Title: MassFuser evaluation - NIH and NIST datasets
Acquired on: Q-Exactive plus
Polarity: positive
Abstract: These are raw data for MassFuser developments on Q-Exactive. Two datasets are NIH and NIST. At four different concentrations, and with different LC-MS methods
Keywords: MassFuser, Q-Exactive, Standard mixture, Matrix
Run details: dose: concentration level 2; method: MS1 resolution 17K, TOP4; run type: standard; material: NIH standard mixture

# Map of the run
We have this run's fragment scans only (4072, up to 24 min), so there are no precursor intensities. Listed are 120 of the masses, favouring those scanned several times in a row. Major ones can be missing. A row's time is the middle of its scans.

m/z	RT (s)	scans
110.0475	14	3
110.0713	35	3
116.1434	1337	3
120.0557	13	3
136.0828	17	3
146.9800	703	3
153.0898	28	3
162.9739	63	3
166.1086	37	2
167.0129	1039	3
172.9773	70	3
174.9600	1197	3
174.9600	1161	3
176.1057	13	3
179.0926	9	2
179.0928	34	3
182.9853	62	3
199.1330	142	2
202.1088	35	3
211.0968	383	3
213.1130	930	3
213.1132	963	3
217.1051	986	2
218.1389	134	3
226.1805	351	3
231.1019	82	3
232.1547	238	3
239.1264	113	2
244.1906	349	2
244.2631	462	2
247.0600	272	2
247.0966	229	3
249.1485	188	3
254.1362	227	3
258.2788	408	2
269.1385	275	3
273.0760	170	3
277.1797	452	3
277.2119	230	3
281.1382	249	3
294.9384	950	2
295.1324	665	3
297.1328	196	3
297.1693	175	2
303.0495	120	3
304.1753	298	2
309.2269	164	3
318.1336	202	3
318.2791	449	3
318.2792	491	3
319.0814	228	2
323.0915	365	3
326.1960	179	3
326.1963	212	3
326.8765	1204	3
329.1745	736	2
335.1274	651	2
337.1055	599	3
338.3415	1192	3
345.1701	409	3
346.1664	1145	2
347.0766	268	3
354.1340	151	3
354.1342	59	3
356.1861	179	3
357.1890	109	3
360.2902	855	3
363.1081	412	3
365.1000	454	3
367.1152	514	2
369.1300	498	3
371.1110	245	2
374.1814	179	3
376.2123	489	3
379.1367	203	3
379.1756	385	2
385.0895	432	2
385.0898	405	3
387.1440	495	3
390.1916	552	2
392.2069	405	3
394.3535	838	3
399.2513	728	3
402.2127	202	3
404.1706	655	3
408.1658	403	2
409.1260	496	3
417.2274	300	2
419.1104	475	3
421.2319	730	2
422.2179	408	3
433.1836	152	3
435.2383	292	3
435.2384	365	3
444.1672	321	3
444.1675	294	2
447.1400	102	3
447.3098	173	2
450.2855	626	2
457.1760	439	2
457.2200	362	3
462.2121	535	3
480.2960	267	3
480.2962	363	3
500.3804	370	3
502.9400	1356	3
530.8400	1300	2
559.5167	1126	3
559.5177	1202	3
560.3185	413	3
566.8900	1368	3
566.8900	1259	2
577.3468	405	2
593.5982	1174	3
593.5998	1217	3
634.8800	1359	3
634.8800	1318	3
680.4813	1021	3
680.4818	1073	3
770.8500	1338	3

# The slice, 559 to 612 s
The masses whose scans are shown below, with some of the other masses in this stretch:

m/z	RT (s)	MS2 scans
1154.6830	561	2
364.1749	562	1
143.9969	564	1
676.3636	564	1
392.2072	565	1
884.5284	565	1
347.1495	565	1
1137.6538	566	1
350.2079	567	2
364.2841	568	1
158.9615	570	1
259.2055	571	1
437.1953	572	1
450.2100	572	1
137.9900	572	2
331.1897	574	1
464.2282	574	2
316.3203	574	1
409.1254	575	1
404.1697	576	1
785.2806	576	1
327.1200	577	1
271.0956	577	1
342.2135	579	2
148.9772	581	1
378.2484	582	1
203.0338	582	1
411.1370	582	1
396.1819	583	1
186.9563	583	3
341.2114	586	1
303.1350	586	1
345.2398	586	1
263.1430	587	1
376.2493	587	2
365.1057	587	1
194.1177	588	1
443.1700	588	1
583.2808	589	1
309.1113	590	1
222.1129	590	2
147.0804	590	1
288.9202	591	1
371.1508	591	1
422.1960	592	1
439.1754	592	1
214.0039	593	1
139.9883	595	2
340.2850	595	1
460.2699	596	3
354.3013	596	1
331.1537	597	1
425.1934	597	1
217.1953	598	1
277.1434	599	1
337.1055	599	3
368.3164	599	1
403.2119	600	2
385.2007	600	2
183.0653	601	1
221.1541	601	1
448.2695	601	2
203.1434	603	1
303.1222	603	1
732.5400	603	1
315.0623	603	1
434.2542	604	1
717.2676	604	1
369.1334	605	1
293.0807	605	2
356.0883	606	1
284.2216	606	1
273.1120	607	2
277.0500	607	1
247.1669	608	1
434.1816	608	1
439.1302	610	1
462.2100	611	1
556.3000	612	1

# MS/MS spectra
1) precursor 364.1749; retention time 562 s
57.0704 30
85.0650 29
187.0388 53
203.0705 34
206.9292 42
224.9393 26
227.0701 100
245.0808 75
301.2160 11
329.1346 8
Likely formula C19H22O6 ([M+NH4]+, ion C19H26NO6+). Likely class: Coumarins and derivatives.
Peaks:
57.0704 = C4H9+
85.0650 = C5H9O+
187.0388 = C11H7O3+
203.0705 = C12H11O3+
245.0808 = C14H13O4+
Chance of each structure for C19H22O6 [M+NH4]+:
CC(C)CC(=O)OC1C(O)c2c(ccc3ccc(=O)oc23)OC1(C)C (48%)
CC(C)CC(=O)OC1c2c(ccc3ccc(=O)oc23)OC(C)(C)C1O (9%)
none of these (43%)

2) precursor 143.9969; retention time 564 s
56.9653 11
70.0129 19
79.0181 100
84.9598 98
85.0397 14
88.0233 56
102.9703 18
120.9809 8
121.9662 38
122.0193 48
Low-mass fragments fit 79.0181 C5H3O+. Formula: undetermined. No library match.

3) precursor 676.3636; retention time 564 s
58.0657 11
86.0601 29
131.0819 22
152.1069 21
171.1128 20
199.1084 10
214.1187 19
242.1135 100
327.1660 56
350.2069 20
Low-mass fragments fit 86.0601 C4H8NO+, 58.0657 C3H8N+. Formula: undetermined. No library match.

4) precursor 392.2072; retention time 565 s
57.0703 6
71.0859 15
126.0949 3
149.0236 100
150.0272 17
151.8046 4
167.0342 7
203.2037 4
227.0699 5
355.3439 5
Likely formula C21H26O6 ([M+NH4]+, ion C21H30NO6+). This scan alone may not settle the call.
Peaks:
57.0703 = C4H9+
71.0859 = C5H11+
149.0236 = C8H5O3+
167.0342 = C8H7O4+

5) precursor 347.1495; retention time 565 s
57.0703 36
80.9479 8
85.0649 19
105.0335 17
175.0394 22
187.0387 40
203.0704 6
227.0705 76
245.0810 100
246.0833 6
Comes out with scan 1, and the two masses fit one molecule, C19H22O6, as [M+NH4]+ there and [M+H]+ here. So this ion is probably C19H23O6+.
Peaks:
57.0703 = C4H9+
85.0649 = C5H9O+
105.0335 = C7H5O+
175.0394 = C10H7O3+
187.0387 = C11H7O3+
203.0704 = C12H11O3+
227.0705 = C14H11O3+
245.0810 = C14H13O4+

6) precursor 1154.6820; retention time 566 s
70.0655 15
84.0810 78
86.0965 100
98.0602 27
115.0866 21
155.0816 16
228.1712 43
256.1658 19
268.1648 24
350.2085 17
[M+NH4]+ of C57H88N10O14; a weak lead is CCC(C)C1NC(=O)C(CCC(N)=O)N(C)C(=O)C(C(C)C)N(C)C(=O)CNC(=O)C2CCCN2C(=O)C(Cc2ccccc2)NC(=O)C(C(C)CC)OC(=O)C(CCC(=O)O)N(C)C(=O)C(C(C)C)NC(=O)C2CCCCN2C1=O or something close to it.
Peaks:
70.0655 = C4H8N+
84.0810 = C5H10N+
86.0965 = C5H12N+
98.0602 = C5H8NO+
115.0866 = C5H11N2O+
155.0816 = C7H11N2O2+
228.1712 = C11H22N3O2+
256.1658 = C12H22N3O3+
268.1648 = C13H22N3O3+

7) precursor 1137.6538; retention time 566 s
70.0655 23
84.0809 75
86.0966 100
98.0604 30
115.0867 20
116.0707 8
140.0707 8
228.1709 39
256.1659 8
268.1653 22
[M+H]+ of C57H88N10O14; a weak lead is CCC(C)C1NC(=O)C(CCC(N)=O)N(C)C(=O)C(C(C)C)N(C)C(=O)CNC(=O)C2CCCN2C(=O)C(Cc2ccccc2)NC(=O)C(C(C)CC)OC(=O)C(CCC(=O)O)N(C)C(=O)C(C(C)C)NC(=O)C2CCCCN2C1=O or something close to it.
Peaks:
70.0655 = C4H8N+
84.0809 = C5H10N+
86.0966 = C5H12N+
98.0604 = C5H8NO+
115.0867 = C5H11N2O+
116.0707 = C5H10NO2+
140.0707 = C7H10NO2+
228.1709 = C11H22N3O2+
256.1659 = C12H22N3O3+
268.1653 = C13H22N3O3+

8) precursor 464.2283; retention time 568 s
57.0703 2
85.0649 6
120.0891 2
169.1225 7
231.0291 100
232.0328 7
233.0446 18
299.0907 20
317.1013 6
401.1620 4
Likely formula C24H30O8 ([M+NH4]+, ion C24H34NO8+). Likely class: Coumarins and derivatives.
Peaks:
85.0649 = C5H9O+
169.1225 = C10H17O2+
231.0291 = C12H7O5+
233.0446 = C12H9O5+
317.1013 = C17H17O6+
401.1620 = C22H25O7+
Chance of each structure for C24H30O8 [M+NH4]+:
CCOC(C)(C)C(COc1c2occc2c(OC)c2ccc(=O)oc12)OC(=O)CC(C)C (in silico) (22%)
none of these (78%)

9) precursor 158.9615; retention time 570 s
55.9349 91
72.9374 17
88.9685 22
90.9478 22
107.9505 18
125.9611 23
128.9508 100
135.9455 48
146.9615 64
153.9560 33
Reads as salt cluster ion.

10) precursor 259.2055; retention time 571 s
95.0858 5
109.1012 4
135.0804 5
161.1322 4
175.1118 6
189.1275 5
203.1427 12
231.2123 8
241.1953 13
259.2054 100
Ion formula C18H27O+; adduct and structure open.
Peaks:
95.0858 = C7H11+
109.1012 = C8H13+
135.0804 = C9H11O+
161.1322 = C12H17+ (C6H10O lost)
175.1118 = C12H15O+ (C6H12 lost)
189.1275 = C13H17O+ (C5H10 lost)
203.1427 = C14H19O+ (C4H8 lost)
241.1953 = C18H25+ (H2O lost)
259.2054 = C18H27O+ (precursor)
Chance of each structure for C18H26O [M+H]+:
CC(C=CC=C(C)C1=C(C)CCCC1(C)C)=CC=O (25%)
CC(=CC=O)C1=CC2=C(CCCC1)CCCC2(C)C (9%)
CC1(C)CCCC2(C)C3CCC(C=O)=CC3=CCC12 (in silico) (4%)
none of these (62%)

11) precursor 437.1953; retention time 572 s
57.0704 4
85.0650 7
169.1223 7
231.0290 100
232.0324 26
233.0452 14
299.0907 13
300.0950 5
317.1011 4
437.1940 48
Low-mass fragments fit 85.0650 C5H9O+. Ranked ion formulas (unconfirmed): C18H33N2O8S+ 0.10. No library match.

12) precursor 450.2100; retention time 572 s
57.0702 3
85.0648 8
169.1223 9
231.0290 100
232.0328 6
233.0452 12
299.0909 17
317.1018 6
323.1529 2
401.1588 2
Likely formula C23H28O8 ([M+NH4]+, ion C23H32NO8+). Likely class: Coumarins and derivatives.
Peaks:
85.0648 = C5H9O+
169.1223 = C10H17O2+
231.0290 = C12H7O5+
233.0452 = C12H9O5+
317.1018 = C17H17O6+
Chance of each structure for C23H28O8 [M+NH4]+:
COc1c2ccoc2c(OCC(OC(=O)CC(C)C)C(C)(C)OC)c2oc(=O)ccc12 (in silico) (19%)
none of these (81%)

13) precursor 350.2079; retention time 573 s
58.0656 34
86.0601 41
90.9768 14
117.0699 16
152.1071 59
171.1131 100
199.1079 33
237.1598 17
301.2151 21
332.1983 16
Likely formula C18H27N3O4 ([M+H]+, ion C18H28N3O4+). Likely class: Carboxylic acids and derivatives.
Peaks:
58.0656 = C3H8N+
86.0601 = C4H8NO+
117.0699 = C9H9+
152.1071 = C9H14NO+
171.1131 = C8H15N2O2+
199.1079 = C9H15N2O3+
237.1598 = C13H21N2O2+
332.1983 = C18H26N3O3+ (H2O lost)

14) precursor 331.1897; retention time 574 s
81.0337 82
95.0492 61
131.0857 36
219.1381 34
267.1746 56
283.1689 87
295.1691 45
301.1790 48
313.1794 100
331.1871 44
Ion formula C20H27O4+; adduct and structure open.
Peaks:
81.0337 = C5H5O+
95.0492 = C6H7O+
131.0857 = C10H11+
219.1381 = C14H19O2+
267.1746 = C19H23O+ (CH2O2 + H2O lost)
283.1689 = C19H23O2+ (CH4O2 lost)
295.1691 = C20H23O2+ (2 H2O lost)
301.1790 = C19H25O3+ (CH2O lost)
313.1794 = C20H25O3+ (H2O lost)
331.1871 = C20H27O4+ (precursor)
Chance of each structure for C20H26O4 [M+H]+:
Dehydrohautriwaic acid, CC1CCC2(CO)C(C(=O)O)=CC=CC2C1(C)CCc1ccoc1 (11%)
none of these (89%)

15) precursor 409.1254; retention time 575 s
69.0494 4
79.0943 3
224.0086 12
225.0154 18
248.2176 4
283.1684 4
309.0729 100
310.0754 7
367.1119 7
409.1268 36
Likely CC=C(C)C(=O)OC(COc1c2occc2cc2ccc(=O)oc12)C(C)(C)O or a close isomer (C21H22O7, [M+Na]+). Likely class: Coumarins and derivatives.
Peaks:
225.0154 = C11H6NaO4+
309.0729 = C16H14NaO5+
409.1268 = C21H22NaO7+ (precursor)
Chance of each structure for C21H22O7 [M+Na]+:
CC=C(C)C(=O)OC(COc1c2occc2cc2ccc(=O)oc12)C(C)(C)O (14%)
CC=C(C)C(=O)OC(C)(C)C(O)COc1c2occc2cc2ccc(=O)oc12 (6%)
none of these (80%)

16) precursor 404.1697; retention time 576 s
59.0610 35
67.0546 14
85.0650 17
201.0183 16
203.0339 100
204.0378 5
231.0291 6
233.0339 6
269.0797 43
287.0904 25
Appears at about the same time as scan 15, and together they fit one molecule, C21H22O7, as [M+Na]+ there and [M+NH4]+ here. [M+NH4]+ of C21H22O7; a weak lead is CC=C(C)C(=O)OC(COc1c2occc2cc2ccc(=O)oc12)C(C)(C)O or something close to it. Likely class: Coumarins and derivatives.
Peaks:
67.0546 = C5H7+
85.0650 = C5H9O+
203.0339 = C11H7O4+
231.0291 = C12H7O5+
269.0797 = C16H13O4+
287.0904 = C16H15O5+

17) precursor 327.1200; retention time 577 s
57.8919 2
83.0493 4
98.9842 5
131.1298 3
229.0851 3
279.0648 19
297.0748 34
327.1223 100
Low-mass fragments fit 131.1298 C5H15N4+, 83.0493 C5H7O+. Ranked ion formulas (unconfirmed): C15H15N6O3+ 0.17. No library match.

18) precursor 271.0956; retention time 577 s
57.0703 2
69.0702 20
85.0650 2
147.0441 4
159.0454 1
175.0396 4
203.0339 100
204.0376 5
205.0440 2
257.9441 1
Likely formula C16H14O4 ([M+H]+, ion C16H15O4+).
Peaks:
69.0702 = C5H9+
147.0441 = C9H7O2+
203.0339 = C11H7O4+ (C5H8 lost)
Chance of each structure for C16H14O4 [M+H]+:
Imperatorin, CC(C)=CCOc1c2occc2cc2ccc(=O)oc12 (26%)
none of these (74%)

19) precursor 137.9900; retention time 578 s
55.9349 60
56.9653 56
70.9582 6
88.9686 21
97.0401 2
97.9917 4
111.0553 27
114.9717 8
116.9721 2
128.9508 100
Reads as inorganic or metal-containing ion.

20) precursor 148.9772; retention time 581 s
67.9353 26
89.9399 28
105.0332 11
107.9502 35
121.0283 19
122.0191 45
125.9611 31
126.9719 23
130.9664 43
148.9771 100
Reads as inorganic or metal-containing ion.

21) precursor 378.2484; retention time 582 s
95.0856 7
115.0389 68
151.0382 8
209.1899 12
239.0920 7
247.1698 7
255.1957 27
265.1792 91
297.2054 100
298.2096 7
Level 3: C18H32O7 | [M+NH4]+ | C(C)CCCCCCCCC(C(=O)O)C(O)(CCC(=O)OC)C(=O)O or isomer Branching and double-bond position are not determined by this spectrum. Class: Organic acids and derivatives > Carboxylic acids and derivatives.
Peaks:
115.0389 = C5H7O3+
209.1899 = C14H25O+
247.1698 = C16H23O2+
255.1957 = C15H27O3+
265.1792 = C16H25O3+
297.2054 = C17H29O4+

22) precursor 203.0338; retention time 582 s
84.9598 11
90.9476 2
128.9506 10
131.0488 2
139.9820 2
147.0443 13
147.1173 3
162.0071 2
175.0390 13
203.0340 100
Likely formula C11H6O4 ([M+H]+, ion C11H7O4+).

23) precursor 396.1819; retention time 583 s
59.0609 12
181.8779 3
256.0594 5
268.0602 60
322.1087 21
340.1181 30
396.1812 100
Likely formula C23H25NO5 ([M+H]+, ion C23H26NO5+). Likely class: Quinolines and derivatives.
Peaks:
256.0594 = C14H10NO4+
268.0602 = C15H10NO4+
322.1087 = C19H16NO4+ (C4H10O lost)
340.1181 = C19H18NO5+ (C4H8 lost)
396.1812 = C23H26NO5+ (precursor)

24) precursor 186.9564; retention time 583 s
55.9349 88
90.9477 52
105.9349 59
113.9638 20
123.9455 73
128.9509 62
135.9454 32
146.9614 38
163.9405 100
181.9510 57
Reads as inorganic or metal-containing ion.

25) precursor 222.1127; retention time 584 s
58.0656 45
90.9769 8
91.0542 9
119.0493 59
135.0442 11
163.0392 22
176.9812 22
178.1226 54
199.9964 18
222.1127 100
Best ion formula, uncertain: C12H16NO3+.
Peaks:
58.0656 = C3H8N+
91.0542 = C7H7+
119.0493 = C8H7O+
135.0442 = C8H7O2+ (C4H9NO lost)
163.0392 = C9H7O3+ (C3H9N lost)
178.1226 = C11H16NO+ (CO2 lost)
222.1127 = C12H16NO3+ (precursor)

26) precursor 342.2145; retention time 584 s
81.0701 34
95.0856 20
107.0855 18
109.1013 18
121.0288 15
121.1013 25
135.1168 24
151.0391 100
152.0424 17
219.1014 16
Low-mass fragments fit 135.1168 C10H15+, 121.1013 C9H13+, 109.1013 C8H13+, 107.0855 C8H11+, 95.0856 C7H11+, 81.0701 C6H9+. Formula: undetermined. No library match.

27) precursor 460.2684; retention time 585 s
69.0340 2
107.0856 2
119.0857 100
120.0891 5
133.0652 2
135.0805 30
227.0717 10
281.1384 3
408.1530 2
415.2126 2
Best ion formula, uncertain: C26H38NO6+. This scan alone may not settle the call.
Peaks:
119.0857 = C9H11+
135.0805 = C9H11O+
227.0717 = C14H11O3+

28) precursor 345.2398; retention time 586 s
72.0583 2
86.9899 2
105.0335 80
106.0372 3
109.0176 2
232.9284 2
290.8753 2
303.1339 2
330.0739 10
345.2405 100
Best ion formula, uncertain: C20H34NaO3+. This ion alone may not settle the call.
Peaks:
105.0335 = C7H5O+
345.2405 = C20H34NaO3+ (precursor)

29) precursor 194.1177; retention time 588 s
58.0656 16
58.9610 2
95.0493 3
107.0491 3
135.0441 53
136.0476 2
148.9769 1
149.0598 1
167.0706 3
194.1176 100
Tentatively (4-carboxyphenyl)methyl-trimethylazanium, C[N+](C)(C)Cc1ccc(C(=O)O)cc1 (C11H16NO2, [M]+).
Peaks:
58.0656 = C3H8N+
95.0493 = C6H7O+ (C5H9NO lost)
107.0491 = C7H7O+ (C4H9NO lost)
135.0441 = C8H7O2+ (C3H9N lost)
194.1176 = C11H16NO2+ (precursor)
Chance of each structure for C11H16NO2 [M]+:
(4-carboxyphenyl)methyl-trimethylazanium, C[N+](C)(C)Cc1ccc(C(=O)O)cc1 (57%)
(3-carboxyphenyl)methyl-trimethylazanium, C[N+](C)(C)Cc1cccc(C(=O)O)c1 (6%)
none of these (37%)

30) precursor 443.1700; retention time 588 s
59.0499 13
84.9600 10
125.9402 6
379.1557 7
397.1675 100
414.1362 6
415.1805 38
Best ion formula, uncertain: C24H27O8+. This ion alone may not settle the call.

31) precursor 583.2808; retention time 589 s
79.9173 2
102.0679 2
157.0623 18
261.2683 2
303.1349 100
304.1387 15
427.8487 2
Ranked ion formulas (unconfirmed): C31H45NaO7P+ 0.16. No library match.

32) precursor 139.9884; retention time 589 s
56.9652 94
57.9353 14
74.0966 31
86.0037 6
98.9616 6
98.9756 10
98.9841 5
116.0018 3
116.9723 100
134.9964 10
Reads as inorganic or metal-containing ion.

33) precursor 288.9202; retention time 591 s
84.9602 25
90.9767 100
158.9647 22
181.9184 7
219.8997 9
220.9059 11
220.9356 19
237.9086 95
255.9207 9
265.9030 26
Reads as inorganic or metal-containing ion.

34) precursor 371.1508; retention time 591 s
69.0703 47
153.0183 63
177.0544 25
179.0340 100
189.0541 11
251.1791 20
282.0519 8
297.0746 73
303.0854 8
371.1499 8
Likely COc1cc(C2CC(=O)c3c(O)cc(O)cc3O2)cc(CC=C(C)C)c1O or a close isomer (C21H22O6, [M+H]+). Likely class: Flavonoids.
Peaks:
69.0703 = C5H9+
153.0183 = C7H5O4+
177.0544 = C10H9O3+
179.0340 = C9H7O4+
189.0541 = C11H9O3+
297.0746 = C17H13O5+ (C4H10O lost)
303.0854 = C16H15O6+ (C5H8 lost)
371.1499 = C21H23O6+ (precursor)
Chance of each structure for C21H22O6 [M+H]+:
COc1cc(C2CC(=O)c3c(O)cc(O)cc3O2)cc(CC=C(C)C)c1O (42%)
SBMET, COc1c(O)cc(C2CC(=O)c3c(O)cc(O)cc3O2)cc1CC=C(C)C (18%)
none of these (40%)

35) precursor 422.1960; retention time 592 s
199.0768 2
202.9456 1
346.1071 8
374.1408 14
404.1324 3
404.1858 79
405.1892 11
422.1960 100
Likely formula C25H27NO5 ([M+H]+, ion C25H28NO5+).
Peaks:
374.1408 = C23H20NO4+
404.1858 = C25H26NO4+ (H2O lost)
422.1960 = C25H28NO5+ (precursor)

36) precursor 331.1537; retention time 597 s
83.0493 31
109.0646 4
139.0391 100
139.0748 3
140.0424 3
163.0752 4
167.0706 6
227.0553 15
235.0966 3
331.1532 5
Ranked ion formulas (unconfirmed): C19H23O5+ 0.88. If C19H23O5+: peaks explained: 167.0706 C9H11O3+, 163.0752 C10H11O2+, 139.0391 C7H7O3+, 109.0646 C7H9O+, 83.0493 C5H7O+. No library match.

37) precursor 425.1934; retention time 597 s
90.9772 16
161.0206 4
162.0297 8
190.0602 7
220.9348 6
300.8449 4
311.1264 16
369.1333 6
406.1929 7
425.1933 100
Best ion formula, uncertain: C23H30NaO6+.

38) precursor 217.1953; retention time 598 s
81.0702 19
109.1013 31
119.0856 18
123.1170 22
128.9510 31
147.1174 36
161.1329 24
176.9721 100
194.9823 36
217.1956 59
Ion formula C16H25+; adduct and structure open.

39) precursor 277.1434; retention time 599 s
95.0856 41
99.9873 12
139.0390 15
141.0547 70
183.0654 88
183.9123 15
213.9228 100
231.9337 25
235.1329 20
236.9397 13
Ion formula C16H21O4+; adduct and structure open.
Peaks:
95.0856 = C7H11+
139.0390 = C7H7O3+
141.0547 = C7H9O3+
183.0654 = C9H11O4+ (C7H10 lost)
235.1329 = C14H19O3+ (C2H2O lost)

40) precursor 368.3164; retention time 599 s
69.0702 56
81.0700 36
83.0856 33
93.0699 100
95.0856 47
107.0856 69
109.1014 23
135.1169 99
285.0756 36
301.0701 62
Likely formula C22H38O3 ([M+NH4]+, ion C22H42NO3+).
Peaks:
69.0702 = C5H9+
81.0700 = C6H9+
83.0856 = C6H11+
93.0699 = C7H9+
95.0856 = C7H11+
107.0856 = C8H11+
109.1014 = C8H13+
135.1169 = C10H15+

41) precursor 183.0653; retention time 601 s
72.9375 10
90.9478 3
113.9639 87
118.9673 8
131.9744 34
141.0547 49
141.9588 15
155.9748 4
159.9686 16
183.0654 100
Likely formula C9H10O4 ([M+H]+, ion C9H11O4+). Much of the strong signal is not assigned to this ion.

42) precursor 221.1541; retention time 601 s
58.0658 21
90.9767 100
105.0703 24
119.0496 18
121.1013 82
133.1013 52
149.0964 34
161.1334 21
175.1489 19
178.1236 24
Ion formula C14H21O2+; adduct and structure open.
Peaks:
105.0703 = C8H9+
119.0496 = C8H7O+
121.1013 = C9H13+
133.1013 = C10H13+ (C4H8O2 lost)
149.0964 = C10H13O+ (C4H8O lost)
161.1334 = C12H17+ (C2H4O2 lost)
175.1489 = C13H19+ (CH2O2 lost)

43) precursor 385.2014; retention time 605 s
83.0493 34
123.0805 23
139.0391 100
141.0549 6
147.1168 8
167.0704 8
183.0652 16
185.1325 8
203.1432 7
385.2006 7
Ion formula C23H29O5+; adduct and structure open.
Peaks:
83.0493 = C5H7O+
123.0805 = C8H11O+
139.0391 = C7H7O3+
141.0549 = C7H9O3+
147.1168 = C11H15+
167.0704 = C9H11O3+
183.0652 = C9H11O4+
185.1325 = C14H17+
203.1432 = C14H19O+
385.2006 = C23H29O5+ (precursor)

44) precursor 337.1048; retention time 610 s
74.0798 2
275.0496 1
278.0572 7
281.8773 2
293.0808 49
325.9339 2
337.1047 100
Ion formula C18H18NaO5+; adduct and structure open. This ion alone may not settle the call.

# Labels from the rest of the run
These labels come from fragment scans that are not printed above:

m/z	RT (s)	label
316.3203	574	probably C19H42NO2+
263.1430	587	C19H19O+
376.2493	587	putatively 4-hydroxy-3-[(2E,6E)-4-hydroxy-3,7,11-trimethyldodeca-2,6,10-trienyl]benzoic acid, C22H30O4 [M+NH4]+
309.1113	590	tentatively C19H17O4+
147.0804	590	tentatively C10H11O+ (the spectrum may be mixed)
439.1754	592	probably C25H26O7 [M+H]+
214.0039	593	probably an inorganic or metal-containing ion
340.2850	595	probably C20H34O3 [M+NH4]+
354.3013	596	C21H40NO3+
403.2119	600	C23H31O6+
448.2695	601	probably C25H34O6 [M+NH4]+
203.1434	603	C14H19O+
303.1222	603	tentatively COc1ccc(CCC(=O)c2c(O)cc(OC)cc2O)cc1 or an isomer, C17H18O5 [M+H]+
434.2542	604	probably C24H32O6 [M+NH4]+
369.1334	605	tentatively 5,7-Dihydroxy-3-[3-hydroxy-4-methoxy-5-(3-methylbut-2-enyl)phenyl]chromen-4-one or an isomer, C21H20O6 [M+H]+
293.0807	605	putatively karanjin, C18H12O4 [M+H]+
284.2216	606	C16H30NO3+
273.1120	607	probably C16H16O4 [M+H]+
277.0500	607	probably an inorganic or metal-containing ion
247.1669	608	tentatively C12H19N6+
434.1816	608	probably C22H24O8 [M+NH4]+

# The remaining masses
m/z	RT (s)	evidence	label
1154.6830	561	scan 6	tentatively CCC(C)C1NC(=O)C(CCC(N)=O)N(C)C(=O)C(C(C)C)N(C)C(=O)CNC(=O)C2CCCN2C(=O)C(Cc2ccccc2)NC(=O)C(C(C)CC)OC(=O)C(CCC(=O)O)N(C)C(=O)C(C(C)C)NC(=O)C2CCCCN2C1=O or an isomer, C57H88N10O14 [M+NH4]+
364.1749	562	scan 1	probably C19H22O6 [M+NH4]+
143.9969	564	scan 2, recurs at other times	unknown (perhaps background, or a peak's tail)
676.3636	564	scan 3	unknown
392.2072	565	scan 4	probably C21H26O6 [M+NH4]+
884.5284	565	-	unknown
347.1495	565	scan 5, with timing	probably [M+H]+ of the molecule that gives 364.1749 (C19H22O6)
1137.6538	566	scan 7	tentatively CCC(C)C1NC(=O)C(CCC(N)=O)N(C)C(=O)C(C(C)C)N(C)C(=O)CNC(=O)C2CCCN2C(=O)C(Cc2ccccc2)NC(=O)C(C(C)CC)OC(=O)C(CCC(=O)O)N(C)C(=O)C(C(C)C)NC(=O)C2CCCCN2C1=O or an isomer, C57H88N10O14 [M+H]+
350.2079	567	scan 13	probably C18H27N3O4 [M+H]+
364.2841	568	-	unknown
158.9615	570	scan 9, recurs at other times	probably a salt cluster ion (perhaps background, or a peak's tail)
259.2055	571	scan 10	C18H27O+
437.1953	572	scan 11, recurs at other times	unknown (perhaps background, or a peak's tail)
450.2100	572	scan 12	probably C23H28O8 [M+NH4]+
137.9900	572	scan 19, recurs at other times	probably an inorganic or metal-containing ion (perhaps background, or a peak's tail)
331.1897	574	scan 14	C20H27O4+
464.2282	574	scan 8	probably C24H30O8 [M+NH4]+
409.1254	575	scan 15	likely CC=C(C)C(=O)OC(COc1c2occc2cc2ccc(=O)oc12)C(C)(C)O or an isomer, C21H22O7 [M+Na]+
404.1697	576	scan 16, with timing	probably [M+NH4]+ of the molecule that gives 409.1254 (C21H22O7)
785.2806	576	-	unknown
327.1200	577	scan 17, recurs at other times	unknown (perhaps background, or a peak's tail)
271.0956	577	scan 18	probably C16H14O4 [M+H]+
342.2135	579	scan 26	unknown
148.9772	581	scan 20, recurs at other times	probably an inorganic or metal-containing ion (perhaps background, or a peak's tail)
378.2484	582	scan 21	tentatively CCCCCCCCCCC(C(=O)O)C(O)(CCC(=O)OC)C(=O)O or an isomer, C18H32O7 [M+NH4]+
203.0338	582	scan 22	probably C11H6O4 [M+H]+
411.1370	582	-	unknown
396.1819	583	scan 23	probably C23H25NO5 [M+H]+
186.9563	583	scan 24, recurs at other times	probably an inorganic or metal-containing ion (perhaps background, or a peak's tail)
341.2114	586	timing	probably [M+H-H2O]+ of the molecule that gives 376.2493 (C22H30O4)
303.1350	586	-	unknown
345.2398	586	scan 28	tentatively C20H34NaO3+
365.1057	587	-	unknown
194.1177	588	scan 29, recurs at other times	tentatively (4-carboxyphenyl)methyl-trimethylazanium, C11H16NO2 [M]+, usually a lab contaminant (perhaps background, or a peak's tail)
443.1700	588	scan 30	tentatively C24H27O8+
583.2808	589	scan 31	unknown
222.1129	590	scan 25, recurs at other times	tentatively C12H16NO3+ (perhaps background, or a peak's tail)
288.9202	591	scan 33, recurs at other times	probably an inorganic or metal-containing ion (perhaps background, or a peak's tail)
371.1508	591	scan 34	likely COc1cc(C2CC(=O)c3c(O)cc(O)cc3O2)cc(CC=C(C)C)c1O or an isomer, C21H22O6 [M+H]+
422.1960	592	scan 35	probably C25H27NO5 [M+H]+
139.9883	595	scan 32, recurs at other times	probably an inorganic or metal-containing ion (perhaps background, or a peak's tail)
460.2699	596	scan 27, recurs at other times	tentatively C26H38NO6+ (perhaps background, or a peak's tail)
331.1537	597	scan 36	unknown
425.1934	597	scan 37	tentatively C23H30NaO6+
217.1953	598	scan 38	probably C16H25+
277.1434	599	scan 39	C16H21O4+
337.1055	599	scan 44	probably C18H18NaO5+
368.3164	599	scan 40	probably C22H38O3 [M+NH4]+
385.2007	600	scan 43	C23H29O5+
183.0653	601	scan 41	probably C9H10O4 [M+H]+ (the spectrum may be mixed)
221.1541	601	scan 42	C14H21O2+
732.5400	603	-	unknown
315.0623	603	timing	probably [M+Na]+ of the molecule that gives 293.0807 (putatively karanjin)
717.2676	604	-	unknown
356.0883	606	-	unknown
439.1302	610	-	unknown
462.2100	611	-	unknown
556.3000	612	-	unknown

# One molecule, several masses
- At 562 s, 2 masses probably come from one molecule, C19H22O6: 364.1749 [M+NH4]+ and 347.1495 [M+H]+.
- At 575 s, 2 masses probably come from one molecule, likely CC=C(C)C(=O)OC(COc1c2occc2cc2ccc(=O)oc12)C(C)(C)O or an isomer (C21H22O7): 409.1254 [M+Na]+ and 404.1697 [M+NH4]+.
- At 587 s, 2 masses probably come from one molecule, putatively 4-hydroxy-3-[(2E,6E)-4-hydroxy-3,7,11-trimethyldodeca-2,6,10-trienyl]benzoic acid (C22H30O4): 376.2493 [M+NH4]+ and 341.2114 [M+H-H2O]+.
- At 605 s, 2 masses probably come from one molecule, putatively karanjin (C18H12O4): 293.0807 [M+H]+ and 315.0623 [M+Na]+.